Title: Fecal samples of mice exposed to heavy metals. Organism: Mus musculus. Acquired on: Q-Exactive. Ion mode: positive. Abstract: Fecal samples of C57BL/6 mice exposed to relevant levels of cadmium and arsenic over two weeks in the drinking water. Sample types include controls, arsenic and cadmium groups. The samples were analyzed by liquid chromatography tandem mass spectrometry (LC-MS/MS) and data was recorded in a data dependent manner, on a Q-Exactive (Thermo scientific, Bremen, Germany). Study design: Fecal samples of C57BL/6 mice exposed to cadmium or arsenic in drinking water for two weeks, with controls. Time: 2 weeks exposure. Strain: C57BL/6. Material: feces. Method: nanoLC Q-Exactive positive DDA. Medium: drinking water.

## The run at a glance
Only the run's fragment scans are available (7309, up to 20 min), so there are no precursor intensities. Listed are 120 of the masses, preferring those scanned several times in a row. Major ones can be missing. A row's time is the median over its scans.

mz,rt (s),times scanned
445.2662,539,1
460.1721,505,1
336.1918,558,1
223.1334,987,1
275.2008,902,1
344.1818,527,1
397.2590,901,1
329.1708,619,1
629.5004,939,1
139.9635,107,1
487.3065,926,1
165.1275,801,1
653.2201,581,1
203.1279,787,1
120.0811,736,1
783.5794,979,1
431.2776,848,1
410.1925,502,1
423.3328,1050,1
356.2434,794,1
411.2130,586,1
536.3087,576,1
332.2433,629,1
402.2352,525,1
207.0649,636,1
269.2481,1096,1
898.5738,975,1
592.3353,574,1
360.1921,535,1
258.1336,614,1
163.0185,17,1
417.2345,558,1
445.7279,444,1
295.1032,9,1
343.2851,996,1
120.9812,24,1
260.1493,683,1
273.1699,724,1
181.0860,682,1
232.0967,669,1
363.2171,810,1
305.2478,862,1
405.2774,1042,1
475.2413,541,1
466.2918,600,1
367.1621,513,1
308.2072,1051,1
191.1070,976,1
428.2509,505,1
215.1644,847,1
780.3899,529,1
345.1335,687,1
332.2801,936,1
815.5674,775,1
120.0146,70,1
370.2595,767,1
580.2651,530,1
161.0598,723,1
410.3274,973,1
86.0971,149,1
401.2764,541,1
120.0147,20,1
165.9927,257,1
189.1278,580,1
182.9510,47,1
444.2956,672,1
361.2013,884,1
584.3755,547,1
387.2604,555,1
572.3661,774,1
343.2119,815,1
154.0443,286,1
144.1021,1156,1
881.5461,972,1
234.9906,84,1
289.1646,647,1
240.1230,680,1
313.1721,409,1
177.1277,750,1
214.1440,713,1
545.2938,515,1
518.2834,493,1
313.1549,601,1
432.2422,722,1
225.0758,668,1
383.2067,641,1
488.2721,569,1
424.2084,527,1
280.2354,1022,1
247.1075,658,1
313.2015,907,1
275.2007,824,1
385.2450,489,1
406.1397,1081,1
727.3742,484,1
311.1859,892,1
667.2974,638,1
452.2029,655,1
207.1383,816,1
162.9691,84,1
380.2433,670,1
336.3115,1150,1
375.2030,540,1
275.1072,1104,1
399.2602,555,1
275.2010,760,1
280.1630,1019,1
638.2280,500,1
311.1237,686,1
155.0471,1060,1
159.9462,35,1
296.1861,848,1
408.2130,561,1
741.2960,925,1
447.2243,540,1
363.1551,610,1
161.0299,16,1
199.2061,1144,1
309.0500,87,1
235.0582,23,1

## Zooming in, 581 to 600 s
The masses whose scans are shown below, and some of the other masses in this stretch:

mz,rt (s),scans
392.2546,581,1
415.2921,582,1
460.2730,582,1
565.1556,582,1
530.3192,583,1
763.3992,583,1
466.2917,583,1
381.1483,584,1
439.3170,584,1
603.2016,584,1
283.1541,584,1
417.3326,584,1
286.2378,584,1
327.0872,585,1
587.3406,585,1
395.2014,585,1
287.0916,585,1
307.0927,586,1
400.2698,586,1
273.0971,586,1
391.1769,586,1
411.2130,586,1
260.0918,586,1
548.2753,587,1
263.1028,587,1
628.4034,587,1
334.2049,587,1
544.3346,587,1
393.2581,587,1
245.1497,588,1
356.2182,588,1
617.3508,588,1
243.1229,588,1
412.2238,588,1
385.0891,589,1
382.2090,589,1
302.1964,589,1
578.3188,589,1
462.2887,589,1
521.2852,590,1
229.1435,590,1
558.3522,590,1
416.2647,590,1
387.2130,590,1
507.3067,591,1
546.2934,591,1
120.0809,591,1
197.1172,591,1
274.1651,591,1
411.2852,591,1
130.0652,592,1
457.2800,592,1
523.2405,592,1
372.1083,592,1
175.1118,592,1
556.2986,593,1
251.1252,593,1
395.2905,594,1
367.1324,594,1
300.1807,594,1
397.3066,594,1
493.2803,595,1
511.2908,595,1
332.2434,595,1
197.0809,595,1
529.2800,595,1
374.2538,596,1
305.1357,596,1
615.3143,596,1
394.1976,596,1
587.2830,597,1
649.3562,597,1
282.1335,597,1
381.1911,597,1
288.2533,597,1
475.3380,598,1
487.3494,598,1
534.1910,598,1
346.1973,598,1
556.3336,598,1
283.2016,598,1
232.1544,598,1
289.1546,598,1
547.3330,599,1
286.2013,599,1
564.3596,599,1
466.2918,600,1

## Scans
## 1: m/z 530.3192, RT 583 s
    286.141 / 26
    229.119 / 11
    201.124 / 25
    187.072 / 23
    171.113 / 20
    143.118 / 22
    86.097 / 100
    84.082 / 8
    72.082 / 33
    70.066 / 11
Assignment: Ion formula C24H44N5O8+; adduct and structure open. (p = 0.99).
Assigned peaks: 70.066 C4H8N+; 72.082 C4H10N+; 84.082 C5H10N+; 86.097 C5H12N+; 143.118 C7H15N2O+; 171.113 C8H15N2O2+; 187.072 C7H11N2O4+; 201.124 C9H17N2O3+; 229.119 C10H17N2O4+; 286.141 C12H20N3O5+

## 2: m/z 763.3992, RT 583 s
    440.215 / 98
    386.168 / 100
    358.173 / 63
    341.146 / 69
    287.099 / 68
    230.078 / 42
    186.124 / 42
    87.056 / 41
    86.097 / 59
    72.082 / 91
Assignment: Small ions: 87.056 C3H7N2O+, 86.097 C5H12N+, 72.082 C4H10N+. Often a marker: 86.097 (leucine or isoleucine immonium); isomers are possible. No formula scored well. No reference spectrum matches.

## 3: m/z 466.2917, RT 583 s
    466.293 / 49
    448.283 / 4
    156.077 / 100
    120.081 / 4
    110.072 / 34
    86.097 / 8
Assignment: C24H40N3O6+; most likely C24H39N3O6 as [M+H]+. No structure assigned. (p = 0.78).
Assigned peaks: 86.097 C5H12N+; 110.072 C5H8N3+; 120.081 C8H10N+; 156.077 C6H10N3O2+; 448.283 C24H38N3O5+ loss of H2O; 466.293 C24H40N3O6+ precursor

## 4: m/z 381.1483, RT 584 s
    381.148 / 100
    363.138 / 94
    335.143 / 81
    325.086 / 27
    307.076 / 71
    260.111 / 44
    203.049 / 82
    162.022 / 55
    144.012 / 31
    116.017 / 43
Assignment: C18H25N2O5S+; most likely C18H24N2O5S as [M+H]+. No structure assigned. (p = 0.77).
Assigned peaks: 116.017 C4H6NOS+; 144.012 C5H6NO2S+; 162.022 C5H8NO3S+; 203.049 C7H11N2O3S+; 260.111 C15H18NOS+; 307.076 C14H15N2O4S+ loss of C4H10O; 325.086 C14H17N2O5S+ loss of C4H8; 335.143 C17H23N2O3S+ loss of CH2O2; 363.138 C18H23N2O4S+ loss of H2O; 381.148 C18H25N2O5S+ precursor

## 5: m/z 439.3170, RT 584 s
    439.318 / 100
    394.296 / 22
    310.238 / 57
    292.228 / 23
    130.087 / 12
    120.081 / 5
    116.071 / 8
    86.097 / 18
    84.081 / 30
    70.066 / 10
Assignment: Ion formula probably C22H44N2NaO5+. This ion alone may not settle the call. (p = 0.69).
Assigned peaks: 70.066 C4H8N+; 84.081 C5H10N+; 86.097 C5H12N+; 116.071 C5H10NO2+; 120.081 C8H10N+; 130.087 C6H12NO2+; 394.296 C21H41NNaO4+ loss of CH3NO; 439.318 C22H44N2NaO5+ precursor

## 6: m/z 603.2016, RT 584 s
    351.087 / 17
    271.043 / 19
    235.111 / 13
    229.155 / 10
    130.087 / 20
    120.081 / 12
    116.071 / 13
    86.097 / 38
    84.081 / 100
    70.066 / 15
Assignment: Small ions: 120.081 C8H10N+, 116.071 C5H10NO2+, 86.097 C5H12N+, 84.081 C5H10N+, 70.066 C4H8N+. Often a marker: 86.097 (leucine or isoleucine immonium), 84.081 (lysine or pipecolate immonium), 70.066 (proline immonium); isomers are possible. No formula scored well. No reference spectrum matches.

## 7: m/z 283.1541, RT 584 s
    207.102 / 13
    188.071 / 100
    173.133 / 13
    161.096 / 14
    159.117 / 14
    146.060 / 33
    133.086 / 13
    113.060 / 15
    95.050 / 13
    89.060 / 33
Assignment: C15H23O5+; most likely C15H22O5 as [M+H]+. No structure assigned. (p = 0.80).
Structure candidates for C15H22O5 [M+H]+, most likely first: 16% artemisinin, CC1CCC2C(C)C(=O)OC3OC4(C)CCC1C32OO4; 8% CC(C=CC1(O)C2(C)COC1(C)CC(O)C2)=CC(=O)O; 76% none of these
Assigned peaks: 89.060 C4H9O2+; 95.050 C6H7O+; 113.060 C6H9O2+; 133.086 C6H13O3+; 159.117 C12H15+; 161.096 C11H13O+; 173.133 C13H17+; 207.102 C12H15O3+ loss of C3H8O2

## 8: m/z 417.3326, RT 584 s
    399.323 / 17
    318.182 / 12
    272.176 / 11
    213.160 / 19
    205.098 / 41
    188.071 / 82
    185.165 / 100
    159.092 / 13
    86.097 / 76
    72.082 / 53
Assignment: C22H45N2O5+; most likely C22H44N2O5 as [M+H]+. No structure assigned. (p = 0.76).
Assigned peaks: 72.082 C4H10N+; 86.097 C5H12N+; 159.092 C10H11N2+; 185.165 C10H21N2O+; 213.160 C11H21N2O2+; 399.323 C22H43N2O4+ loss of H2O

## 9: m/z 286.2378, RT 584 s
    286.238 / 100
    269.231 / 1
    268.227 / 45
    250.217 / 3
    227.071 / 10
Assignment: C16H32NO3+; most likely C16H31NO3 as [M+H]+. No structure assigned. (p = 0.94).
Structure candidates for C16H31NO3 [M+H]+, most likely first: 14% CC1NC(CCCCCCCCCC(=O)O)CCC1O (in silico); 86% none of these
Assigned peaks: 250.217 C16H28NO+ loss of 2 H2O; 268.227 C16H30NO2+ loss of H2O; 286.238 C16H32NO3+ precursor

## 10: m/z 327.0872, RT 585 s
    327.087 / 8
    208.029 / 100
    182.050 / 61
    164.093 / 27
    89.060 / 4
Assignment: Tentatively CSc1nc(NC(=O)NC(C(=O)O)C(C)O)c2[nH]cnc2n1 (C11H14N6O4S, [M+H]+). (p = 0.55).
Structure candidates for C11H14N6O4S [M+H]+, most likely first: 55% CSc1nc(NC(=O)NC(C(=O)O)C(C)O)c2[nH]cnc2n1; 45% none of these
Assigned peaks: 208.029 C7H6N5OS+; 327.087 C11H15N6O4S+ precursor

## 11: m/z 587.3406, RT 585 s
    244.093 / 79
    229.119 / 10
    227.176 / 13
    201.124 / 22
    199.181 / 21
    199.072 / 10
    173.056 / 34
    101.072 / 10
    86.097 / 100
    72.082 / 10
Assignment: Ion formula probably C26H47N6O9+. (p = 0.77).
Assigned peaks: 72.082 C4H10N+; 86.097 C5H12N+; 101.072 C4H9N2O+; 173.056 C6H9N2O4+; 199.072 C8H11N2O4+; 199.181 C11H23N2O+; 201.124 C9H17N2O3+; 227.176 C12H23N2O2+; 229.119 C10H17N2O4+; 244.093 C9H14N3O5+

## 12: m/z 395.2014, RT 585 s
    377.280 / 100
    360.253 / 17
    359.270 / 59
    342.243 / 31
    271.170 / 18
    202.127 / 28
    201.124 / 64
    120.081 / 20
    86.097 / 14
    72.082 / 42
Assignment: Ion formula probably C19H28N3O6+. What was isolated is the M+1 isotope of that ion.

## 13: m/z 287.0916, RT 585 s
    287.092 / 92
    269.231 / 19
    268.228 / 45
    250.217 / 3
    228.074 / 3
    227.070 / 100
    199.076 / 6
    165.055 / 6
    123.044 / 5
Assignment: Ion formula probably C16H15O5+. A better scan would help confirm this. (p = 0.81).
Assigned peaks: 123.044 C7H7O2+; 165.055 C9H9O3+; 199.076 C13H11O2+ loss of C3H4O3; 227.070 C14H11O3+ loss of C2H4O2; 287.092 C16H15O5+ precursor

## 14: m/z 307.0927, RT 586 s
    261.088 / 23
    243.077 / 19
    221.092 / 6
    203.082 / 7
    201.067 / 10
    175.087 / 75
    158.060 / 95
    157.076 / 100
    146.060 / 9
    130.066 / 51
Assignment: C14H15N2O6+; most likely C14H14N2O6 as [M+H]+. No structure assigned. (p = 0.97).
Assigned peaks: 130.066 C9H8N+; 146.060 C9H8NO+; 157.076 C10H9N2+; 158.060 C10H8NO+; 175.087 C10H11N2O+; 201.067 C11H9N2O2+; 203.082 C11H11N2O2+; 221.092 C11H13N2O3+ loss of C3H2O3; 243.077 C13H11N2O3+ loss of CH2O2 + H2O; 261.088 C13H13N2O4+ loss of CH2O2

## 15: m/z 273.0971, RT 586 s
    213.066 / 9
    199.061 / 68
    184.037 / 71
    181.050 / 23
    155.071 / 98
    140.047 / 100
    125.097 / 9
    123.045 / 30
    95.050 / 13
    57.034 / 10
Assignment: C12H17O7+; most likely C12H16O7 as [M+H]+. No structure assigned. (p = 0.97). Likely class: Benzene and substituted derivatives.
Structure candidates for C12H16O7 [M+H]+, most likely first: 13% COc1cc(C(=O)O)cc(OC)c1OCC(O)CO (in silico); 10% 2,3-dihydroxypropyl 4-hydroxy-3,5-dimethoxybenzoate, COc1cc(C(=O)OCC(O)CO)cc(OC)c1O; 10% COc1cc(C(=O)OC(CO)CO)cc(OC)c1O; 3% COc1cc(C(=O)O)cc(OC)c1OC(CO)CO (in silico); 64% none of these
Assigned peaks: 57.034 C3H5O+; 95.050 C6H7O+; 123.045 C7H7O2+; 125.097 C8H13O+; 140.047 C7H8O3+•; 155.071 C8H11O3+; 181.050 C9H9O4+ loss of C3H8O3; 184.037 C8H8O5+•; 199.061 C9H11O5+ loss of C3H6O2

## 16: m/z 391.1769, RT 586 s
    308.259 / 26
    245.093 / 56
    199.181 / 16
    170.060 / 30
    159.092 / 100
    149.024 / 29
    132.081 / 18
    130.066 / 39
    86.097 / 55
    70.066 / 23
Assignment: Tentative: H-trp-trp-oh (C22H22N4O3, [M+H]+), NC(Cc1c[nH]c2ccccc12)C(=O)NC(Cc1c[nH]c2ccccc12)C(=O)O, or a close isomer.
Assigned peaks: 70.066 C4H8N+; 86.097 C5H12N+; 130.066 C9H8N+; 132.081 C9H10N+; 149.024 C8H5O3+; 159.092 C10H11N2+; 170.060 C11H8NO+; 245.093 C13H13N2O3+

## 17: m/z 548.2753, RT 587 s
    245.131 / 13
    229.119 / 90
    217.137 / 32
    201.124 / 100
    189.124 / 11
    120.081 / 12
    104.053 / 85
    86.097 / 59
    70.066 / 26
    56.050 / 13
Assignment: C23H42N5O8S+; most likely C23H41N5O8S as [M+H]+. No structure assigned. (p = 0.99).
Assigned peaks: 56.050 C3H6N+; 70.066 C4H8N+; 86.097 C5H12N+; 104.053 C4H10NS+; 120.081 C8H10N+; 189.124 C8H17N2O3+; 201.124 C9H17N2O3+; 229.119 C10H17N2O4+

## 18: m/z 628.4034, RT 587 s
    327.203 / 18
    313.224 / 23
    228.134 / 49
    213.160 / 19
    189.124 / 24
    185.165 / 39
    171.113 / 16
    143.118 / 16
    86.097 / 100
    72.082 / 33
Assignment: C29H54N7O8+; most likely C29H53N7O8 as [M+H]+. No structure assigned. (p = 0.99).
Assigned peaks: 72.082 C4H10N+; 86.097 C5H12N+; 143.118 C7H15N2O+; 171.113 C8H15N2O2+; 185.165 C10H21N2O+; 189.124 C8H17N2O3+; 213.160 C11H21N2O2+; 228.134 C10H18N3O3+; 313.224 C15H29N4O3+

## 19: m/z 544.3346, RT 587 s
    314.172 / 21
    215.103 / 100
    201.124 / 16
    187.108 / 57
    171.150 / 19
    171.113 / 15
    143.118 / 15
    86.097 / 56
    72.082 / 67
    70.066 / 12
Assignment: C25H46N5O8+; most likely C25H45N5O8 as [M+H]+. No structure assigned. (p = 0.99).
Assigned peaks: 70.066 C4H8N+; 72.082 C4H10N+; 86.097 C5H12N+; 143.118 C7H15N2O+; 171.113 C8H15N2O2+; 171.150 C9H19N2O+; 187.108 C8H15N2O3+; 201.124 C9H17N2O3+; 215.103 C9H15N2O4+; 314.172 C14H24N3O5+

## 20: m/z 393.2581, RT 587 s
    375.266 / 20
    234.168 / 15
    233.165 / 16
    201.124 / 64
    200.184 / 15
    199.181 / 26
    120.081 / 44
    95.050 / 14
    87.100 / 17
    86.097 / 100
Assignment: Small ions: 120.081 C8H10N+, 95.050 C6H7O+, 86.097 C5H12N+. Often a marker: 120.081 (phenylalanine immonium), 86.097 (leucine or isoleucine immonium); isomers are possible. No formula scored well. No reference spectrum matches.

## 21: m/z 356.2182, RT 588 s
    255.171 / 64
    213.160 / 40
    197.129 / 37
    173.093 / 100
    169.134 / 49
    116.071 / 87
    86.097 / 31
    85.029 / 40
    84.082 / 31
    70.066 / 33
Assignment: Ion formula probably C17H30N3O5+. (p = 0.54).
Assigned peaks: 70.066 C4H8N+; 84.082 C5H10N+; 85.029 C4H5O2+; 86.097 C5H12N+; 116.071 C5H10NO2+; 169.134 C9H17N2O+; 173.093 C7H13N2O3+; 197.129 C10H17N2O2+; 213.160 C11H21N2O2+; 255.171 C13H23N2O3+

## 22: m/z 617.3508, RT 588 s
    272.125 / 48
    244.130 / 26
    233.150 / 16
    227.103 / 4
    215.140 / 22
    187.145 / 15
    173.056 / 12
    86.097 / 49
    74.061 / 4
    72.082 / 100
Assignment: Ion formula C27H49N6O10+; adduct and structure open. (p = 0.93).
Assigned peaks: 72.082 C4H10N+; 74.061 C3H8NO+; 86.097 C5H12N+; 173.056 C6H9N2O4+; 187.145 C9H19N2O2+; 215.140 C10H19N2O3+; 227.103 C10H15N2O4+; 233.150 C10H21N2O4+; 244.130 C10H18N3O4+; 272.125 C11H18N3O5+

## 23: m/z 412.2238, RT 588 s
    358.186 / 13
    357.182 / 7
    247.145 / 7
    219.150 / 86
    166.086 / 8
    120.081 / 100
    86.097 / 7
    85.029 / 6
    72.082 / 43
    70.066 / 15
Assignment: C23H30N3O4+; most likely C23H29N3O4 as [M+H]+. No structure assigned. (p = 0.93).
Structure candidates for C23H29N3O4 [M+H]+, most likely first: 8% Val-Phe-Phe, CC(C)C(N)C(=O)NC(Cc1ccccc1)C(=O)NC(Cc1ccccc1)C(=O)O; 4% Phe-Val-Phe, CC(C)C(NC(=O)C(N)Cc1ccccc1)C(=O)NC(Cc1ccccc1)C(=O)O; 88% none of these
Assigned peaks: 70.066 C4H8N+; 72.082 C4H10N+; 85.029 C4H5O2+; 86.097 C5H12N+; 120.081 C8H10N+; 166.086 C9H12NO2+; 219.150 C13H19N2O+; 247.145 C14H19N2O2+; 357.182 C20H25N2O4+ loss of C3H5N

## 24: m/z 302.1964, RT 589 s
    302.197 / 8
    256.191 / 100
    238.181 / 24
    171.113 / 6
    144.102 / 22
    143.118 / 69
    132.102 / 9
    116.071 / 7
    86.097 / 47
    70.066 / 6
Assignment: C15H28NO5+; most likely C15H27NO5 as [M+H]+. No structure assigned. A better scan would help confirm this. (p = 0.75).
Assigned peaks: 70.066 C4H8N+; 86.097 C5H12N+; 116.071 C5H10NO2+; 132.102 C6H14NO2+; 144.102 C7H14NO2+; 238.181 C14H24NO2+ loss of CH2O2 + H2O; 256.191 C14H26NO3+ loss of CH2O2; 302.197 C15H28NO5+ precursor

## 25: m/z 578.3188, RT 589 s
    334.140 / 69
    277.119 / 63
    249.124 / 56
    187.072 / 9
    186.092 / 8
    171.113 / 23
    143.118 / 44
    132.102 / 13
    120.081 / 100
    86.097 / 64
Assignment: C28H44N5O8+; most likely C28H43N5O8 as [M+H]+. No structure assigned. (p = 0.98). Likely class: Polypeptides.
Assigned peaks: 86.097 C5H12N+; 120.081 C8H10N+; 132.102 C6H14NO2+; 143.118 C7H15N2O+; 171.113 C8H15N2O2+; 186.092 C12H12NO+; 187.072 C7H11N2O4+; 249.124 C13H17N2O3+; 277.119 C14H17N2O4+; 334.140 C16H20N3O5+

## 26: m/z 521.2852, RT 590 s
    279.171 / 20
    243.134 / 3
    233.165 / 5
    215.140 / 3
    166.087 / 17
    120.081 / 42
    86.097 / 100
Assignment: Small ions: 120.081 C8H10N+, 86.097 C5H12N+. Often a marker: 120.081 (phenylalanine immonium), 86.097 (leucine or isoleucine immonium); isomers are possible. Ranked ion formulas (unconfirmed): C27H41N2O8+, score 0.13. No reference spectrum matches.

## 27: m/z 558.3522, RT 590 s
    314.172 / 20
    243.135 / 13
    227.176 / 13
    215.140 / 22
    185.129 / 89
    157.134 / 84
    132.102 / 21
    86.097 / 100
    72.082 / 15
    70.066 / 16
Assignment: C26H48N5O8+; most likely C26H47N5O8 as [M+H]+. No structure assigned. (p = 0.98).
Assigned peaks: 70.066 C4H8N+; 72.082 C4H10N+; 86.097 C5H12N+; 132.102 C6H14NO2+; 157.134 C8H17N2O+; 185.129 C9H17N2O2+; 215.140 C10H19N2O3+; 227.176 C12H23N2O2+; 243.135 C11H19N2O4+; 314.172 C14H24N3O5+

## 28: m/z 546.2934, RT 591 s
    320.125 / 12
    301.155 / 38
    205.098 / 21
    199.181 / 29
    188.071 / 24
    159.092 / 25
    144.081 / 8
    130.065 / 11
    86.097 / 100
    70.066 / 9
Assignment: C27H40N5O7+; most likely C27H39N5O7 as [M+H]+. No structure assigned. (p = 1.00).
Assigned peaks: 70.066 C4H8N+; 86.097 C5H12N+; 130.065 C9H8N+; 144.081 C10H10N+; 159.092 C10H11N2+; 188.071 C11H10NO2+; 199.181 C11H23N2O+; 205.098 C11H13N2O2+; 301.155 C17H21N2O3+; 320.125 C15H18N3O5+

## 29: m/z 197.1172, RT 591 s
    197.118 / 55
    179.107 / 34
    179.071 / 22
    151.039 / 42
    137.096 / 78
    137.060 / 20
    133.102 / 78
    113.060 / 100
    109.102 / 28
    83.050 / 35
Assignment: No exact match. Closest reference: 3-hydroxy-4-decenoic acid, CCCCCC=CC(O)CC(=O)O ([M+H-H2O]+ 169.1223), shifted by +27.9949 (+CO). (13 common, 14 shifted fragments) That gives C11H17O3+. Treat the relationship as a lead only.
Assigned peaks: 83.050 C5H7O+; 109.102 C8H13+ loss of C3H4O3; 113.060 C6H9O2+ loss of C5H8O; 133.102 C10H13+ loss of CH2O2 + H2O; 137.060 C8H9O2+ loss of C3H8O; 137.096 C9H13O+ loss of C2H4O2; 179.107 C11H15O2+ loss of H2O; 197.118 C11H17O3+ precursor

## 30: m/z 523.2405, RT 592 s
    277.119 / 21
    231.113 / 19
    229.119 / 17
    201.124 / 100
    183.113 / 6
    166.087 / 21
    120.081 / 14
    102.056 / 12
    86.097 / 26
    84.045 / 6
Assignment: Ion formula C24H35N4O9+; adduct and structure open. (p = 1.00).
Assigned peaks: 84.045 C4H6NO+; 86.097 C5H12N+; 102.056 C4H8NO2+; 120.081 C8H10N+; 166.087 C9H12NO2+; 183.113 C9H15N2O2+; 201.124 C9H17N2O3+; 229.119 C10H17N2O4+; 231.113 C13H15N2O2+; 277.119 C14H17N2O4+

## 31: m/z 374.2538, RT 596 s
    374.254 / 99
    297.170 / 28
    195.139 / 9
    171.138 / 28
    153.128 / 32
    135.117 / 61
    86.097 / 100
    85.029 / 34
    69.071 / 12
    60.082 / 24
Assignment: C19H36NO6+; most likely C19H35NO6 as [M+H]+. No structure assigned. (p = 0.89). Likely class: Fatty Acyls.
Assigned peaks: 60.082 C3H10N+; 69.071 C5H9+; 85.029 C4H5O2+; 86.097 C5H12N+; 135.117 C10H15+; 153.128 C10H17O+; 171.138 C10H19O2+; 195.139 C12H19O2+; 297.170 C16H25O5+; 374.254 C19H36NO6+ precursor

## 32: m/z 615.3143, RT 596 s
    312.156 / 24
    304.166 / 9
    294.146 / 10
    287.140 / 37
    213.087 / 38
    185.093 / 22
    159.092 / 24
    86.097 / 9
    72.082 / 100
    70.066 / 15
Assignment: Small ions: 159.092 C10H11N2+, 86.097 C5H12N+, 72.082 C4H10N+, 70.066 C4H8N+. Often a marker: 159.092 (tryptophan immonium), 70.066 (proline immonium); isomers are possible. No formula scored well. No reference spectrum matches.

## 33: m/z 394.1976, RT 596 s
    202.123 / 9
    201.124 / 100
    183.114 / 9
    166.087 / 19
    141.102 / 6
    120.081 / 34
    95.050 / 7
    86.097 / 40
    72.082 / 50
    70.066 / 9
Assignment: [M+H]+ of C19H27N3O6; a weak lead is Asp-Ile-Phe, CCC(C)C(NC(=O)C(N)CC(=O)O)C(=O)NC(Cc1ccccc1)C(=O)O or something close to it. (p = 0.52).
Structure candidates for C19H27N3O6 [M+H]+, most likely first: 42% Asp-Ile-Phe, CCC(C)C(NC(=O)C(N)CC(=O)O)C(=O)NC(Cc1ccccc1)C(=O)O; 7% Asp-Leu-Phe, CC(C)CC(NC(=O)C(N)CC(=O)O)C(=O)NC(Cc1ccccc1)C(=O)O; 51% none of these
Assigned peaks: 70.066 C4H8N+; 72.082 C4H10N+; 86.097 C5H12N+; 95.050 C6H7O+; 120.081 C8H10N+; 141.102 C7H13N2O+; 166.087 C9H12NO2+; 183.114 C9H15N2O2+; 201.124 C9H17N2O3+; 202.123 C13H16NO+

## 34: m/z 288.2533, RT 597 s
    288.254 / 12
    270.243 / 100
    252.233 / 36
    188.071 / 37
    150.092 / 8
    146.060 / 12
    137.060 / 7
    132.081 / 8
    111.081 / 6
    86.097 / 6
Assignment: Ion formula probably C16H34NO3+. (p = 0.82).
Assigned peaks: 86.097 C5H12N+; 111.081 C7H11O+; 252.233 C16H30NO+ loss of 2 H2O; 270.243 C16H32NO2+ loss of H2O; 288.254 C16H34NO3+ precursor

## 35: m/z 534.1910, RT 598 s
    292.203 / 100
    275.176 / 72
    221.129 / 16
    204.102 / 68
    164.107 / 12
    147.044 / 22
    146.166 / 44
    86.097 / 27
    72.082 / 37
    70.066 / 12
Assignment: C25H32N3O8S+; most likely C25H31N3O8S as [M+H]+. No structure assigned. (p = 0.73).
Assigned peaks: 70.066 C4H8N+; 72.082 C4H10N+; 86.097 C5H12N+; 146.166 C7H20N3+; 147.044 C9H7O2+; 164.107 C10H14NO+; 204.102 C12H14NO2+; 221.129 C12H17N2O2+; 275.176 C16H23N2O2+; 292.203 C16H26N3O2+

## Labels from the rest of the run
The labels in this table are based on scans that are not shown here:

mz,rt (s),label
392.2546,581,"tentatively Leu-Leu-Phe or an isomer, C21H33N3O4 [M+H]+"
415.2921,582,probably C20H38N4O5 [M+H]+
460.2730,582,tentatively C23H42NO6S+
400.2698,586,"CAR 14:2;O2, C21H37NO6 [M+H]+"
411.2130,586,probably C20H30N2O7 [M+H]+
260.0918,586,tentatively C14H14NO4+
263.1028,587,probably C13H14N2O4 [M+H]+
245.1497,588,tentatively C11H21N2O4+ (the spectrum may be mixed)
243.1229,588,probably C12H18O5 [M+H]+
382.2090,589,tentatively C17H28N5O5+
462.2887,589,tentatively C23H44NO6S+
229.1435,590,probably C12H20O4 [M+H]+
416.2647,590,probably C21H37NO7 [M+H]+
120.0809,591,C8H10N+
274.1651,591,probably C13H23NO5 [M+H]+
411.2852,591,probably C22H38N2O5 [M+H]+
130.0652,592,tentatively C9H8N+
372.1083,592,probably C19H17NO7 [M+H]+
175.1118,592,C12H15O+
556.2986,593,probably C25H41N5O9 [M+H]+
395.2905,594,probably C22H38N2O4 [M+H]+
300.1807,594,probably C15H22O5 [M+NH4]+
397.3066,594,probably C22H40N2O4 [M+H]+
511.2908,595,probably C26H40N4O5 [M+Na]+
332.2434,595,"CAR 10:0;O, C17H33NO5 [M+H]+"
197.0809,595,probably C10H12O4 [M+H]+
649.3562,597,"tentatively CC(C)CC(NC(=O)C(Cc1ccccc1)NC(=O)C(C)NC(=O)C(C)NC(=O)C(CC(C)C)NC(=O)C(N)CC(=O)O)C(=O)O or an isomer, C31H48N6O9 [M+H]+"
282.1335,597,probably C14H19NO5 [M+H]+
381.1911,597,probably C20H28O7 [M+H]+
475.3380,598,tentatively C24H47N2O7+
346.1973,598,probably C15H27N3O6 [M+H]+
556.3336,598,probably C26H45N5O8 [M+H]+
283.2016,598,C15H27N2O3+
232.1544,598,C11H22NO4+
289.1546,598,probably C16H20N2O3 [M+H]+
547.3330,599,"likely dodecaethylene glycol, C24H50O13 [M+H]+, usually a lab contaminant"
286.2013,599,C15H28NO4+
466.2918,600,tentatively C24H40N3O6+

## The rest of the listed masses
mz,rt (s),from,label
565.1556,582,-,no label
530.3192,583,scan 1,C24H44N5O8+
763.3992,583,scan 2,no label
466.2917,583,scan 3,probably C24H39N3O6 [M+H]+
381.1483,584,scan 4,probably C18H24N2O5S [M+H]+
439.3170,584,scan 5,tentatively C22H44N2NaO5+
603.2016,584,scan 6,no label
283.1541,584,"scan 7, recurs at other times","probably C15H22O5 [M+H]+ (perhaps background, or a peak's tail)"
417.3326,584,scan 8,probably C22H44N2O5 [M+H]+
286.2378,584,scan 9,probably C16H31NO3 [M+H]+
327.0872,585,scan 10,"tentatively CSc1nc(NC(=O)NC(C(=O)O)C(C)O)c2[nH]cnc2n1, C11H14N6O4S [M+H]+"
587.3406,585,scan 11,tentatively C26H47N6O9+
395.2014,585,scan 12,perhaps an isotope peak of C19H28N3O6+
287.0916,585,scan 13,tentatively C16H15O5+
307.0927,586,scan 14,probably C14H14N2O6 [M+H]+
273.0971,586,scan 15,probably C12H16O7 [M+H]+
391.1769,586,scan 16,"tentatively H-trp-trp-oh or an isomer, C22H22N4O3 [M+H]+"
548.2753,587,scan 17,probably C23H41N5O8S [M+H]+
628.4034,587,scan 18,probably C29H53N7O8 [M+H]+
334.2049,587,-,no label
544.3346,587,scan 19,probably C25H45N5O8 [M+H]+
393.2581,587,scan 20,no label
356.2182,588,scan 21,tentatively C17H30N3O5+
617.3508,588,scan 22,C27H49N6O10+
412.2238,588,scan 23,probably C23H29N3O4 [M+H]+
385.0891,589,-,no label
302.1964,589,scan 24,probably C15H27NO5 [M+H]+
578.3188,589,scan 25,probably C28H43N5O8 [M+H]+
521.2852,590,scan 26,no label
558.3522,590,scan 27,probably C26H47N5O8 [M+H]+
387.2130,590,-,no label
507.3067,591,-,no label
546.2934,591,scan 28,probably C27H39N5O7 [M+H]+
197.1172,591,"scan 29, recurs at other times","C11H17O3+ (perhaps background, or a peak's tail)"
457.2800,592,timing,probably [2M+H]+ of the molecule that gives 229.1435 (C12H20O4)
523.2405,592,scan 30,C24H35N4O9+
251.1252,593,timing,probably [M+Na]+ of the molecule that gives 229.1435 (C12H20O4)
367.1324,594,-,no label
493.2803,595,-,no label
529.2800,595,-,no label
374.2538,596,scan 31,probably C19H35NO6 [M+H]+
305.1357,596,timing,probably [M+Na]+ of the molecule that gives 300.1807 (C15H22O5)
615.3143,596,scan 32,no label
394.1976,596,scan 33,"tentatively Asp-Ile-Phe or an isomer, C19H27N3O6 [M+H]+"
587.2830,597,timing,probably [2M+Na]+ of the molecule that gives 300.1807 (C15H22O5)
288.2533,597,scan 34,tentatively C16H34NO3+
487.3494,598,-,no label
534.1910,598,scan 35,probably C25H31N3O8S [M+H]+
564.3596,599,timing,"probably [M+NH4]+ of the molecule that gives 547.3330 (likely dodecaethylene glycol), usually a lab contaminant"

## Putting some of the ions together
- At 590 s, 3 masses probably come from one molecule, C12H20O4: 229.1435 [M+H]+, 251.1252 [M+Na]+ and 457.2800 [2M+H]+.
- At 594 s, 3 masses probably come from one molecule, C15H22O5: 300.1807 [M+NH4]+, 305.1357 [M+Na]+ and 587.2830 [2M+Na]+.
- At 599 s, 2 masses probably come from one molecule, likely dodecaethylene glycol (C24H50O13), usually a lab contaminant: 547.3330 [M+H]+ and 564.3596 [M+NH4]+.